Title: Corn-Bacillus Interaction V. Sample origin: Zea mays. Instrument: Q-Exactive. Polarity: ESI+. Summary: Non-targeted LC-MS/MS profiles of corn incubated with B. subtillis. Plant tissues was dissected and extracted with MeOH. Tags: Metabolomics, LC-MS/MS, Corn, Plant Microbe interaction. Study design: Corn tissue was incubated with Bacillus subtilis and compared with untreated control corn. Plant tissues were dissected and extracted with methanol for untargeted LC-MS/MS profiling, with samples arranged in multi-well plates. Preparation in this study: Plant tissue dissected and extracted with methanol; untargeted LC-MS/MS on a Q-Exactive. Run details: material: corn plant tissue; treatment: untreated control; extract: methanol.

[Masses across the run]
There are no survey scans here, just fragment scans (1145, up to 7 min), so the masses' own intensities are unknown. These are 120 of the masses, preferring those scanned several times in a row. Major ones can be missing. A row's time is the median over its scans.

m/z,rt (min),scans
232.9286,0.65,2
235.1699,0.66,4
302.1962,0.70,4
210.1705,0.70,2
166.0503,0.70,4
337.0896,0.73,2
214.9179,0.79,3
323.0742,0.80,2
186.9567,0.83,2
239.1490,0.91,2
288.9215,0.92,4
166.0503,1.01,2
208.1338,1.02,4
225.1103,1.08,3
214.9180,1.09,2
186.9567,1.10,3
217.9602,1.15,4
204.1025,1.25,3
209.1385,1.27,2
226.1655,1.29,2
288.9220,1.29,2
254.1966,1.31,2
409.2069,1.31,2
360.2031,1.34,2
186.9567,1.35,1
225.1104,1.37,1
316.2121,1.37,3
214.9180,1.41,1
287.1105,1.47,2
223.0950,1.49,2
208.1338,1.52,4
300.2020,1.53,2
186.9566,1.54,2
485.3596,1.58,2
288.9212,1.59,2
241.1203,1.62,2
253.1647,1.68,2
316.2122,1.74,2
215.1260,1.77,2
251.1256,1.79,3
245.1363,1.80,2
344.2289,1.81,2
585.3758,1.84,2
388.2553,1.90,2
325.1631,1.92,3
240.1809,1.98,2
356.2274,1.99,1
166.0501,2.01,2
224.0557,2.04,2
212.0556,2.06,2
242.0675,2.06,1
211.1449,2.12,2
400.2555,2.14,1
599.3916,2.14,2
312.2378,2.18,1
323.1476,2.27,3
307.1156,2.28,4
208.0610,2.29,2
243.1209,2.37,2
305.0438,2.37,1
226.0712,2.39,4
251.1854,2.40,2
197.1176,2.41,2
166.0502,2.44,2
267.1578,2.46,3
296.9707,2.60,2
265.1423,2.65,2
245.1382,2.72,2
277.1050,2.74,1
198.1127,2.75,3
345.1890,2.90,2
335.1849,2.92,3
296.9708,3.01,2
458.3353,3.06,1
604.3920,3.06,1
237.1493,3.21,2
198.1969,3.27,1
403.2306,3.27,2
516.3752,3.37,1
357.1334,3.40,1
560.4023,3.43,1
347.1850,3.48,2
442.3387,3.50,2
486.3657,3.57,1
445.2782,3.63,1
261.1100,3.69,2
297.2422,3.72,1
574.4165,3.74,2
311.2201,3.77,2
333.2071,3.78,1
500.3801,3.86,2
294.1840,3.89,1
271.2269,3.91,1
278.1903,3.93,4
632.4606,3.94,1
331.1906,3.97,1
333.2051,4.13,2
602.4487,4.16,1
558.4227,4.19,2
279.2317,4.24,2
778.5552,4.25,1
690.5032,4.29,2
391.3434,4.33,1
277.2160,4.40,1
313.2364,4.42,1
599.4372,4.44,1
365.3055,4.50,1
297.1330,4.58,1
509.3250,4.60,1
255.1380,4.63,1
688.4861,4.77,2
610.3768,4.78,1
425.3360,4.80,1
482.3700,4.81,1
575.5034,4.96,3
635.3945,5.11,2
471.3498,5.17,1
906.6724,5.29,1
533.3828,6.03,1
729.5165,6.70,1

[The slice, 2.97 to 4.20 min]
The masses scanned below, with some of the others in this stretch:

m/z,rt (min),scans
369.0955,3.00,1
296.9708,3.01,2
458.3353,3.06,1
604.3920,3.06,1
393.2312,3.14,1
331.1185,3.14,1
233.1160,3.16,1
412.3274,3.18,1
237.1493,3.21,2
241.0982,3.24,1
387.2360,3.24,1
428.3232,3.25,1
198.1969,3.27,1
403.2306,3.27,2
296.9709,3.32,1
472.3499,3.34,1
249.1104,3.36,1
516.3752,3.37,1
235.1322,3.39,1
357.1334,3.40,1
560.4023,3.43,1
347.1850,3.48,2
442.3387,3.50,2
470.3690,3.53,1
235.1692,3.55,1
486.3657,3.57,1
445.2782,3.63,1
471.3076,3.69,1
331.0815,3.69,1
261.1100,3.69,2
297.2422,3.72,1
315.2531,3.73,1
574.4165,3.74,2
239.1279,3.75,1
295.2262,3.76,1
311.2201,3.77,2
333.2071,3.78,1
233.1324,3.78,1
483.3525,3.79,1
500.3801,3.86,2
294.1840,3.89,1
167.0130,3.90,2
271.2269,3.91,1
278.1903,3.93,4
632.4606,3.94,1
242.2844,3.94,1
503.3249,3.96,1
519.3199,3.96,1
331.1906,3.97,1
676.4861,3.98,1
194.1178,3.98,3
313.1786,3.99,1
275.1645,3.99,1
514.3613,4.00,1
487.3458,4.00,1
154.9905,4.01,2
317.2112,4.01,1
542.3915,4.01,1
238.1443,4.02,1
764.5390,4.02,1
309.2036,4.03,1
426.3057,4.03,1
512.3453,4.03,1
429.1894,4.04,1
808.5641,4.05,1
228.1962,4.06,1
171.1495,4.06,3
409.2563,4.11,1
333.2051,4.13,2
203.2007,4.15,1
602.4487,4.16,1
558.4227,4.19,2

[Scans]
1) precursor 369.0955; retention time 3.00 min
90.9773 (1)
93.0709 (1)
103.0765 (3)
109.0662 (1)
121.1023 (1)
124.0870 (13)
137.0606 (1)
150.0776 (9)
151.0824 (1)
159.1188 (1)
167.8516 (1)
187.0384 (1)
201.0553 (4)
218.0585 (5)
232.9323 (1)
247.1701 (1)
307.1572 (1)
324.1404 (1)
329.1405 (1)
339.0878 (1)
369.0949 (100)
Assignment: Ion formula C18H18NaO7+; adduct and structure open. Another ion of the same compound would help confirm this.

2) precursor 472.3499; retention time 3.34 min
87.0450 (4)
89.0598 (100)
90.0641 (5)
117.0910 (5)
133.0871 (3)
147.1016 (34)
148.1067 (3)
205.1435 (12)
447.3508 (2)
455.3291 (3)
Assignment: Likely formula C22H46O9 ([M+NH4]+, ion C22H50NO9+). Confidence 0.95. Likely class: Organooxygen compounds.
Peak formulas, by exact mass: 205.1435 = C10H21O4+; 147.1016 = C7H15O3+; 117.0910 = C6H13O2+; 89.0598 = C4H9O2+

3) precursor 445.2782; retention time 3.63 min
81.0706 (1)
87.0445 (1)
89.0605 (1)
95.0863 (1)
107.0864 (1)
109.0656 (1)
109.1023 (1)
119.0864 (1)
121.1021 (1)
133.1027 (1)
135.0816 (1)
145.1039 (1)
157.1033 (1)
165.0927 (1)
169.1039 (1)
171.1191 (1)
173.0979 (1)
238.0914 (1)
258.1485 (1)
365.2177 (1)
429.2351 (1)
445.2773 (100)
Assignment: Likely formula C21H42O8 ([M+Na]+, ion C21H42NaO8+). Confidence 0.92. Likely class: Organooxygen compounds. Another ion of the same compound would help confirm this.
Peak formulas, by exact mass: 445.2773 = C21H42NaO8+ precursor; 365.2177 = C17H33O8+; 121.1021 = C9H13+; 119.0864 = C9H11+; 109.1023 = C8H13+; 109.0656 = C7H9O+; 107.0864 = C8H11+; 95.0863 = C7H11+; 89.0605 = C4H9O2+; 87.0445 = C4H7O2+; 81.0706 = C6H9+

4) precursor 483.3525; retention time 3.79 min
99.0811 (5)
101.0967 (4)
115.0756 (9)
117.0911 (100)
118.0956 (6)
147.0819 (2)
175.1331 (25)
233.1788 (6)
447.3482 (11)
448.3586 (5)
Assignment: [M+H]+ of C24H50O9; probably PPG (8), CC(O)COC(C)COC(C)COC(C)COC(C)COC(C)COC(C)COC(C)CO or a near isomer. Confidence 0.87. Likely class: Organooxygen compounds.
Peak formulas, by exact mass: 175.1331 = C9H19O3+; 117.0911 = C6H13O2+; 115.0756 = C6H11O2+; 101.0967 = C6H13O+; 99.0811 = C6H11O+
Candidates for C24H50O9 [M+H]+, with the chance of each: 0.32 PPG (8), CC(O)COC(C)COC(C)COC(C)COC(C)COC(C)COC(C)COC(C)CO; 0.06 CC(O)COC(C)COC(C)COC(C)COCC(C)OCC(C)OCC(C)OCC(C)O; 0.62 none of these

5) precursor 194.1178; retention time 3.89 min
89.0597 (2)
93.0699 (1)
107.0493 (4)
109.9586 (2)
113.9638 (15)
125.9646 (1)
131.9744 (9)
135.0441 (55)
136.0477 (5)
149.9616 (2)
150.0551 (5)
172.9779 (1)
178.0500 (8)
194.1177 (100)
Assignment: Best ion formula, uncertain: C11H16NO2+. Confidence 0.79.
Peak formulas, by exact mass: 194.1177 = C11H16NO2+ precursor; 150.0551 = C8H8NO2+; 135.0441 = C8H7O2+; 107.0493 = C7H7O+

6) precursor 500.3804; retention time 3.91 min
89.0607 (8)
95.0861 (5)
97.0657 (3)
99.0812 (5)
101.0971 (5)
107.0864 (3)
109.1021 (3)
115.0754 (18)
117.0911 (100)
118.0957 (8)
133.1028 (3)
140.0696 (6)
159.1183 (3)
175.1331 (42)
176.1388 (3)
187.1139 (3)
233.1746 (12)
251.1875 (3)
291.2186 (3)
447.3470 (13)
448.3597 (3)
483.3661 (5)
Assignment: Comes out with scan 4, and together they fit one molecule, C24H50O9, as [M+H]+ there and [M+NH4]+ here. [M+NH4]+ of C24H50O9, probably PPG (8), CC(O)COC(C)COC(C)COC(C)COC(C)COC(C)COC(C)COC(C)CO. Confidence 0.74. Likely class: Organooxygen compounds.
Peak formulas, by exact mass: 233.1746 = C12H25O4+; 175.1331 = C9H19O3+; 117.0911 = C6H13O2+; 115.0754 = C6H11O2+; 101.0971 = C6H13O+; 99.0812 = C6H11O+; 95.0861 = C7H11+; 89.0607 = C4H9O2+
Candidates for C24H50O9 [M+NH4]+, with the chance of each: 0.74 PPG (8), CC(O)COC(C)COC(C)COC(C)COC(C)COC(C)COC(C)COC(C)CO; 0.05 OCCCOCCCOCCCOCCCOCCCOCCCOCCCOCCCO; 0.04 CC(O)COC(C)COC(C)COC(C)COCC(C)OCC(C)OCC(C)OCC(C)O; 0.17 none of these

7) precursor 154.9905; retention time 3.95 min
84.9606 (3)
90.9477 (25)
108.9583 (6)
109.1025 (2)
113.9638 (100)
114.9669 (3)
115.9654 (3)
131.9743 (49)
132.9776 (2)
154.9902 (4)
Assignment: Reads as inorganic or metal-containing ion. Confidence 0.80.

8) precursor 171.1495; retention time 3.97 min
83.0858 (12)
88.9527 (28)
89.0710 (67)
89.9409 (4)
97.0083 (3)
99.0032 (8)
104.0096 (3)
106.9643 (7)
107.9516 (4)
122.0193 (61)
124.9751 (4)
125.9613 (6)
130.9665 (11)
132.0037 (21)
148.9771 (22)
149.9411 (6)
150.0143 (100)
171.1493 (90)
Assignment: Best ion formula, uncertain: C9H19N2O+. This spectrum alone may not be enough to confirm it. Much of the strong signal is not assigned to this ion.

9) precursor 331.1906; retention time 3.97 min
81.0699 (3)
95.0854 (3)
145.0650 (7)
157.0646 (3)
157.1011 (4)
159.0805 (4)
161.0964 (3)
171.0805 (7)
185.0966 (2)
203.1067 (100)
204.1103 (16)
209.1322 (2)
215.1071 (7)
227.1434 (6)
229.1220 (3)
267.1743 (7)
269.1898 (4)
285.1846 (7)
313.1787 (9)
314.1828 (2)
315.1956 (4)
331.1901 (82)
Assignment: Tentatively 15-Hydroxy-7-oxodehydroabietic acid, CC(C)(O)c1ccc2c(c1)C(=O)CC1C(C)(C(=O)O)CCCC21C (C20H26O4, [M+H]+). Confidence 0.62.
Peak formulas, by exact mass: 331.1901 = C20H27O4+ precursor; 313.1787 = C20H25O3+; 285.1846 = C19H25O2+; 269.1898 = C19H25O+; 267.1743 = C19H23O+; 227.1434 = C16H19O+; 215.1071 = C14H15O2+; 203.1067 = C13H15O2+; 171.0805 = C12H11O+; 159.0805 = C11H11O+; 157.1011 = C12H13+; 145.0650 = C10H9O+
Candidates for C20H26O4 [M+H]+, with the chance of each: 0.62 15-Hydroxy-7-oxodehydroabietic acid, CC(C)(O)c1ccc2c(c1)C(=O)CC1C(C)(C(=O)O)CCCC21C; 0.38 none of these

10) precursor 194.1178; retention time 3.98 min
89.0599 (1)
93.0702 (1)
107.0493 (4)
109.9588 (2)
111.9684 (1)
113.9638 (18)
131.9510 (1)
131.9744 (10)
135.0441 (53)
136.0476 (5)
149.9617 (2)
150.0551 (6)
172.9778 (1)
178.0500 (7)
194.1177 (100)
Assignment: Likely formula C11H15NO2 ([M+H]+, ion C11H16NO2+). Confidence 0.73.
Peak formulas, by exact mass: 194.1177 = C11H16NO2+ precursor; 150.0551 = C8H8NO2+; 135.0441 = C8H7O2+; 107.0493 = C7H7O+

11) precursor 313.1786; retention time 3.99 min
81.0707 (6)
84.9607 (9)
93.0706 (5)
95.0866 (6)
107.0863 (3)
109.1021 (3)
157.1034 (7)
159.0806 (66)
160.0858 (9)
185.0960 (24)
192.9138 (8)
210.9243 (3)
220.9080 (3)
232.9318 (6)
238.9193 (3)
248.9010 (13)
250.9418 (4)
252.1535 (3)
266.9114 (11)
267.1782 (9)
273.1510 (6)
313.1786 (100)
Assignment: Comes out with scan 9, and the two masses fit one molecule, C20H26O4, as [M+H]+ there and [M+H-H2O]+ here. Without that clue: Ion formula C18H26NaO3+; adduct and structure open. Another ion of the same compound would help confirm this. Confidence 0.96.
Peak formulas, by exact mass: 313.1786 = C18H26NaO3+ precursor; 185.0960 = C13H13O+; 159.0806 = C11H11O+; 109.1021 = C8H13+; 107.0863 = C8H11+; 95.0866 = C7H11+; 93.0706 = C7H9+; 81.0707 = C6H9+

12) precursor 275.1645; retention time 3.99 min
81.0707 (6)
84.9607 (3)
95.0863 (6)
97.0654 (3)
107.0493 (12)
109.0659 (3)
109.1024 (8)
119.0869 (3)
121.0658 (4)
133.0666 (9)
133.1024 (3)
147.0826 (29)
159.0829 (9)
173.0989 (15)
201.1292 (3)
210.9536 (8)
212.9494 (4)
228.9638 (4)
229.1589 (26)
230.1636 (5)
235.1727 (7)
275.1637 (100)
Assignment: Ion formula C17H23O3+; adduct and structure open. This scan alone may not settle the call.

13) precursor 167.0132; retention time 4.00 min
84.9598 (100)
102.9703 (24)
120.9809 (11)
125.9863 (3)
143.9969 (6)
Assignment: Reads as calcium adduct ion (CaC5H7N2O2+). Confidence 0.89.

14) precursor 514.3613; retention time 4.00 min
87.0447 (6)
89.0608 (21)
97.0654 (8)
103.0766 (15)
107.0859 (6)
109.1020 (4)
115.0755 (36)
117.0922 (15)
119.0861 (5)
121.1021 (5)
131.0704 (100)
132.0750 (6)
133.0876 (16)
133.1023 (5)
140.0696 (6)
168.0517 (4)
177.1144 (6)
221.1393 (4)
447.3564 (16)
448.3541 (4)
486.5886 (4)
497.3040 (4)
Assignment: Best ion formula, uncertain: C24H52NO10+. Confidence 0.51.
Peak formulas, by exact mass: 221.1393 = C10H21O5+; 131.0704 = C6H11O3+; 121.1021 = C9H13+; 119.0861 = C9H11+; 115.0755 = C6H11O2+; 107.0859 = C8H11+; 97.0654 = C6H9O+; 89.0608 = C4H9O2+; 87.0447 = C4H7O2+
Candidates for C24H48O10 [M+NH4]+, with the chance of each: 0.31 CCCCCCOCCOCCOCCOCCOCCOCCOCCOCCC(=O)OC; 0.10 C=COCCOCCOCCOCCOCCOCCOCCOCCOCCOCCCC; 0.03 CCCCCCOCCOCCOCCOCCOCCOCCOCCOCCOC(C)=O; 0.56 none of these

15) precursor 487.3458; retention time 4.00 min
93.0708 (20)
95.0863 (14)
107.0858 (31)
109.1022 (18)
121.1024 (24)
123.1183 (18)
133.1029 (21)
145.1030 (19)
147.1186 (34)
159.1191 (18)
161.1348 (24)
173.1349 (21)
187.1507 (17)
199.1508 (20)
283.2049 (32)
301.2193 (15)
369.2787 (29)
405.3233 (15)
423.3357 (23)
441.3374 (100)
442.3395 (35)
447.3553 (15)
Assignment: Losses from the precursor: CH2O2 to 441.3374. Fragments with one fitting formula: 109.1022 C8H13+, 107.0858 C8H11+, 95.0863 C7H11+, 93.0708 C7H9+. No confident formula. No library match.

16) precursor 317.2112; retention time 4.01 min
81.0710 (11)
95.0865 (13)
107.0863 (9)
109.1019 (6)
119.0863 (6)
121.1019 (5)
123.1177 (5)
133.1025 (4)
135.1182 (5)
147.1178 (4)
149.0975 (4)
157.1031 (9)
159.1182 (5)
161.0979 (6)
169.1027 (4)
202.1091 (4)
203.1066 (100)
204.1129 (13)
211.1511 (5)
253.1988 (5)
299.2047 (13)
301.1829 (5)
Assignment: Fragments with one fitting formula: 121.1019 C9H13+, 119.0863 C9H11+, 109.1019 C8H13+, 107.0863 C8H11+, 95.0865 C7H11+, 81.0710 C6H9+. No confident formula. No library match.

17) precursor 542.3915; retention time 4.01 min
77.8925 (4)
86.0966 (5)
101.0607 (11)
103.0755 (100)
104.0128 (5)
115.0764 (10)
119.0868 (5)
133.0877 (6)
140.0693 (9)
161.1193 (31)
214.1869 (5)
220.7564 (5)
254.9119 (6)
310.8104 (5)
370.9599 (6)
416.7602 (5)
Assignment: Fragments with one fitting formula: 115.0764 C6H11O2+, 101.0607 C5H9O2+, 86.0966 C5H12N+. No confident formula. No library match.

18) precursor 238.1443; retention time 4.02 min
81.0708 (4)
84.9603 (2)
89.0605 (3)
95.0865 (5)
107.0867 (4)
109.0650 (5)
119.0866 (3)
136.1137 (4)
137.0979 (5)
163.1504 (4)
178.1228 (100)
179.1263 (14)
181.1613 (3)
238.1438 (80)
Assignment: Ion formula C13H20NO3+; adduct and structure open. Confidence 1.00.
Peak formulas, by exact mass: 238.1438 = C13H20NO3+ precursor; 178.1228 = C11H16NO+; 109.0650 = C7H9O+; 95.0865 = C7H11+

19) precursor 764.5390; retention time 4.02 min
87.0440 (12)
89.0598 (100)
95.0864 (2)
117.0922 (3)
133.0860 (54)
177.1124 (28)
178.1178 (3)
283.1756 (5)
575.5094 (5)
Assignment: Best ion formula, uncertain: C36H78NO15+. Confidence 0.65. Likely class: Organooxygen compounds.
Peak formulas, by exact mass: 283.1756 = C12H27O7+; 177.1124 = C8H17O4+; 133.0860 = C6H13O3+; 89.0598 = C4H9O2+; 87.0440 = C4H7O2+
Candidates for C36H74O15 [M+NH4]+, with the chance of each: 0.43 CCCCCCCCOCCOCCOCCOCCOCCOCCOCCOCCOCCOCCOCCOCCOCCOCCO; 0.57 none of these

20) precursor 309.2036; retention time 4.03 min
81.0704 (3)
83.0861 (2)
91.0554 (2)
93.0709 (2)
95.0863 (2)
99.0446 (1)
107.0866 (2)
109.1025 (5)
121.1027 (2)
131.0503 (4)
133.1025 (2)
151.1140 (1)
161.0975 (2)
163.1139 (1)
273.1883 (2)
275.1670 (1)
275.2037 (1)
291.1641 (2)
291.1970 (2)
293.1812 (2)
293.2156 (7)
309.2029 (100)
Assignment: Fragments with one fitting formula: 107.0866 C8H11+, 99.0446 C5H7O2+, 95.0863 C7H11+, 93.0709 C7H9+, 83.0861 C6H11+, 81.0704 C6H9+. No confident formula. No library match.

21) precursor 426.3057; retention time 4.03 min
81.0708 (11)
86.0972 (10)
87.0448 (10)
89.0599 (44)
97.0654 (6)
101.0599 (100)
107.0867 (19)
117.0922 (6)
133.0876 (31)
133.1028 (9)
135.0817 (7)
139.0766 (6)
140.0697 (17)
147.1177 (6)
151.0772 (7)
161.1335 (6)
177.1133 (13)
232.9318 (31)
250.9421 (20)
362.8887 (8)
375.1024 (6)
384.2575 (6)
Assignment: Ion formula C20H44NO8+; adduct and structure open. This scan alone may not settle the call. Confidence 0.92.
Peak formulas, by exact mass: 384.2575 = C17H38NO8+; 177.1133 = C8H17O4+; 161.1335 = C12H17+; 147.1177 = C11H15+; 101.0599 = C5H9O2+; 97.0654 = C6H9O+; 89.0599 = C4H9O2+; 87.0448 = C4H7O2+; 81.0708 = C6H9+

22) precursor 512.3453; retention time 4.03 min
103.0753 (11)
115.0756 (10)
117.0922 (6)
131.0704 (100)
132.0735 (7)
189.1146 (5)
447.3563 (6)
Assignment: Best ion formula, uncertain: C24H50NO10+. Confidence 0.59.
Peak formulas, by exact mass: 131.0704 = C6H11O3+; 115.0756 = C6H11O2+; 103.0753 = C5H11O2+

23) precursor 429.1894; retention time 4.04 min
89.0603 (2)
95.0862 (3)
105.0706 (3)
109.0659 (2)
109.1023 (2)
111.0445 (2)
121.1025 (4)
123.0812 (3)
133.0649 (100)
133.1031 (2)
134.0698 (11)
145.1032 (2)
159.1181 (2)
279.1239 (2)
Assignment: Best ion formula, uncertain: C24H29O7+. Confidence 0.88.
Peak formulas, by exact mass: 133.0649 = C9H9O+

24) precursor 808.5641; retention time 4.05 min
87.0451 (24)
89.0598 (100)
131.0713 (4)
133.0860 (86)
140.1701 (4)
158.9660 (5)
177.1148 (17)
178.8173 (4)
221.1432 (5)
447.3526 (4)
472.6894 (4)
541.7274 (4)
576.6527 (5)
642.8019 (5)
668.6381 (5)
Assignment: Best ion formula, uncertain: C38H82NO16+. Confidence 0.68. Likely class: Organooxygen compounds.
Peak formulas, by exact mass: 177.1148 = C11H15NO+•; 133.0860 = C6H13O3+; 89.0598 = C4H9O2+; 87.0451 = C4H7O2+
Candidates for C38H78O16 [M+NH4]+, with the chance of each: 0.12 OCCOCCOCCOCCOCCOCCOCCOCCCCCCCCCCOCCOCCOCCOCCOCCOCCOCCO (in silico); 0.11 CCCCCCCCOCCOCCOCCOCCOCCOCCOCCOCCOCCOCCOCCOCCOCCOCCOCCO; 0.77 none of these

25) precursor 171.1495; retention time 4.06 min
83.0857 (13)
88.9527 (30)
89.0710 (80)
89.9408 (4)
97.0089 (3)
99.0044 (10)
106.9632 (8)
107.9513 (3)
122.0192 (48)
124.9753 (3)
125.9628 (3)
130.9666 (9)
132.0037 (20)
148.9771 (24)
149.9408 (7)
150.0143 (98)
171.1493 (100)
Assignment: Best ion formula, uncertain: C9H19N2O+. This spectrum alone may not be enough to confirm it. Much of the strong signal is not assigned to this ion.

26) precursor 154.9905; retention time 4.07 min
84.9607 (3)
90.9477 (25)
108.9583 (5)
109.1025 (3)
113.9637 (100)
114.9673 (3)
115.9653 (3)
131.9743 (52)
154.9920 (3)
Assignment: Reads as inorganic or metal-containing ion. Confidence 0.80.

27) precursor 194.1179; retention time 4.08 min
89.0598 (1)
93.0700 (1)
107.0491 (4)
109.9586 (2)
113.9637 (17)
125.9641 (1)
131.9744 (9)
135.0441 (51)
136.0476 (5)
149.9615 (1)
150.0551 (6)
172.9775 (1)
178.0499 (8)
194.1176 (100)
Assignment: Likely formula C11H15NO2 ([M+H]+, ion C11H16NO2+). Confidence 0.73.
Peak formulas, by exact mass: 194.1176 = C11H16NO2+ precursor; 150.0551 = C8H8NO2+; 135.0441 = C8H7O2+; 107.0491 = C7H7O+

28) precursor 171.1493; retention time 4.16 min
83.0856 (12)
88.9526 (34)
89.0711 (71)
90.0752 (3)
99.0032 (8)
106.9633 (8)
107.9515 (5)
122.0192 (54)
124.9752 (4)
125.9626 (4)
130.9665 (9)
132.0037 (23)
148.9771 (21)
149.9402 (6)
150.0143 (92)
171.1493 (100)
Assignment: Best ion formula, uncertain: C9H19N2O+. This spectrum alone may not be enough to confirm it. Much of the strong signal is not assigned to this ion.

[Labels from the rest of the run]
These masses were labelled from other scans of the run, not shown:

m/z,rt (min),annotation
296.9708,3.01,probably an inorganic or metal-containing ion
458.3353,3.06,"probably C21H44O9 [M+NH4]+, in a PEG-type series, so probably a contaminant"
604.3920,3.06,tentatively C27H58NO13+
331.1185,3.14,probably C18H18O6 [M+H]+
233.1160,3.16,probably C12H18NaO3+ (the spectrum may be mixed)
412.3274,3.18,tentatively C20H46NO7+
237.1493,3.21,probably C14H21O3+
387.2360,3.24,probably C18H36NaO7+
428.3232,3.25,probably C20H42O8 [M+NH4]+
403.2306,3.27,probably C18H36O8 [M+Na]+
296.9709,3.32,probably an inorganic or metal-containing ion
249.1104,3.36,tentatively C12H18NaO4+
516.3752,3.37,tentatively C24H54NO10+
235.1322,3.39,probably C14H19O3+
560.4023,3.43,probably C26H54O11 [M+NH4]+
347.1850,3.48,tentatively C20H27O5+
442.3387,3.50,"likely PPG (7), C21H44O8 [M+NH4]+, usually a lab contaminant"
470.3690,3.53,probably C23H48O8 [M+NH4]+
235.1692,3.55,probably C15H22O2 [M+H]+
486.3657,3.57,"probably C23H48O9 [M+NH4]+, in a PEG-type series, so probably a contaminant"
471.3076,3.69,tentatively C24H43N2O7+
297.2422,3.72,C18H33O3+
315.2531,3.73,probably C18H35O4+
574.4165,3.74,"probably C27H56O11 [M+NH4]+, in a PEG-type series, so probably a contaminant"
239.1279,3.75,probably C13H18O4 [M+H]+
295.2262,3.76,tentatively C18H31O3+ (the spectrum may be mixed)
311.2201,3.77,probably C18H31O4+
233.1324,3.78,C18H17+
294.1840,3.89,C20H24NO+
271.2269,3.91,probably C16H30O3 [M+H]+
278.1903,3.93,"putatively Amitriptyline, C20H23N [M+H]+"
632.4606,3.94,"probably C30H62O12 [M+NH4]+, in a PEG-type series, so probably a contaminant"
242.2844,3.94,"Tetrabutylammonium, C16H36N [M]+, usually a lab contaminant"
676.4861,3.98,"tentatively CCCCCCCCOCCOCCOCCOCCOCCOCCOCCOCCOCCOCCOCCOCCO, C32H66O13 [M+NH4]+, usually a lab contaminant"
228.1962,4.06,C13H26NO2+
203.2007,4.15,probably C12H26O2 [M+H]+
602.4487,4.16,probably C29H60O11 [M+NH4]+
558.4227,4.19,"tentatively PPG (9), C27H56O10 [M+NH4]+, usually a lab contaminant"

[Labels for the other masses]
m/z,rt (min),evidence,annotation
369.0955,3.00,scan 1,probably C18H18NaO7+
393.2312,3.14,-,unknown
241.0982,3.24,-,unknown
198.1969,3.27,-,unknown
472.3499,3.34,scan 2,probably C22H46O9 [M+NH4]+
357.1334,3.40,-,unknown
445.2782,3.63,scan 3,probably C21H42O8 [M+Na]+
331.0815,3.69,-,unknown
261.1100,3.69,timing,probably [M+Na]+ of the molecule that gives 239.1279 (C13H18O4)
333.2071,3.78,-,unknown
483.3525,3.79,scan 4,"likely PPG (8) or an isomer, C24H50O9 [M+H]+, usually a lab contaminant"
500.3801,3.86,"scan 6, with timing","probably [M+NH4]+ of the molecule that gives 483.3525 (likely PPG (8) or an isomer), usually a lab contaminant"
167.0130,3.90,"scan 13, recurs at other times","probably a calcium adduct ion (perhaps background, or a peak's tail)"
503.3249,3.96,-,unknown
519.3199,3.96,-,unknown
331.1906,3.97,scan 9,"tentatively 15-Hydroxy-7-oxodehydroabietic acid, C20H26O4 [M+H]+"
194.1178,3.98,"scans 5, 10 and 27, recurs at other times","probably C11H15NO2 [M+H]+ (perhaps background, or a peak's tail)"
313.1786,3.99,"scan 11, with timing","probably C18H26NaO3+, though it may just be [M+H-H2O]+ of the molecule that gives 331.1906 (tentatively 15-Hydroxy-7-oxodehydroabietic acid)"
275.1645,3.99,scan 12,probably C17H23O3+
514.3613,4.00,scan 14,tentatively C24H52NO10+
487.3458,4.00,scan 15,unknown
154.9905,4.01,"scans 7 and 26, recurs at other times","probably an inorganic or metal-containing ion (perhaps background, or a peak's tail)"
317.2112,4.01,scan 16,unknown
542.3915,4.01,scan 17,unknown
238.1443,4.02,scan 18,C13H20NO3+
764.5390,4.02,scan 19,tentatively C36H78NO15+
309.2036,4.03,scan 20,unknown
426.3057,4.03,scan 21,probably C20H44NO8+
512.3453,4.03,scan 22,tentatively C24H50NO10+
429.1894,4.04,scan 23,tentatively C24H29O7+
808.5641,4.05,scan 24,tentatively C38H82NO16+
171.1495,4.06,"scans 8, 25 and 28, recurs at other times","tentatively C9H19N2O+ (the spectrum may be mixed) (perhaps background, or a peak's tail)"
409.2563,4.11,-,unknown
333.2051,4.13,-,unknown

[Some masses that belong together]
- At 3.75 min, 2 masses probably come from one molecule, C13H18O4: 239.1279 [M+H]+ and 261.1100 [M+Na]+.
- At 3.79 min, 2 masses probably come from one molecule, likely PPG (8) or an isomer (C24H50O9), usually a lab contaminant: 483.3525 [M+H]+ and 500.3801 [M+NH4]+.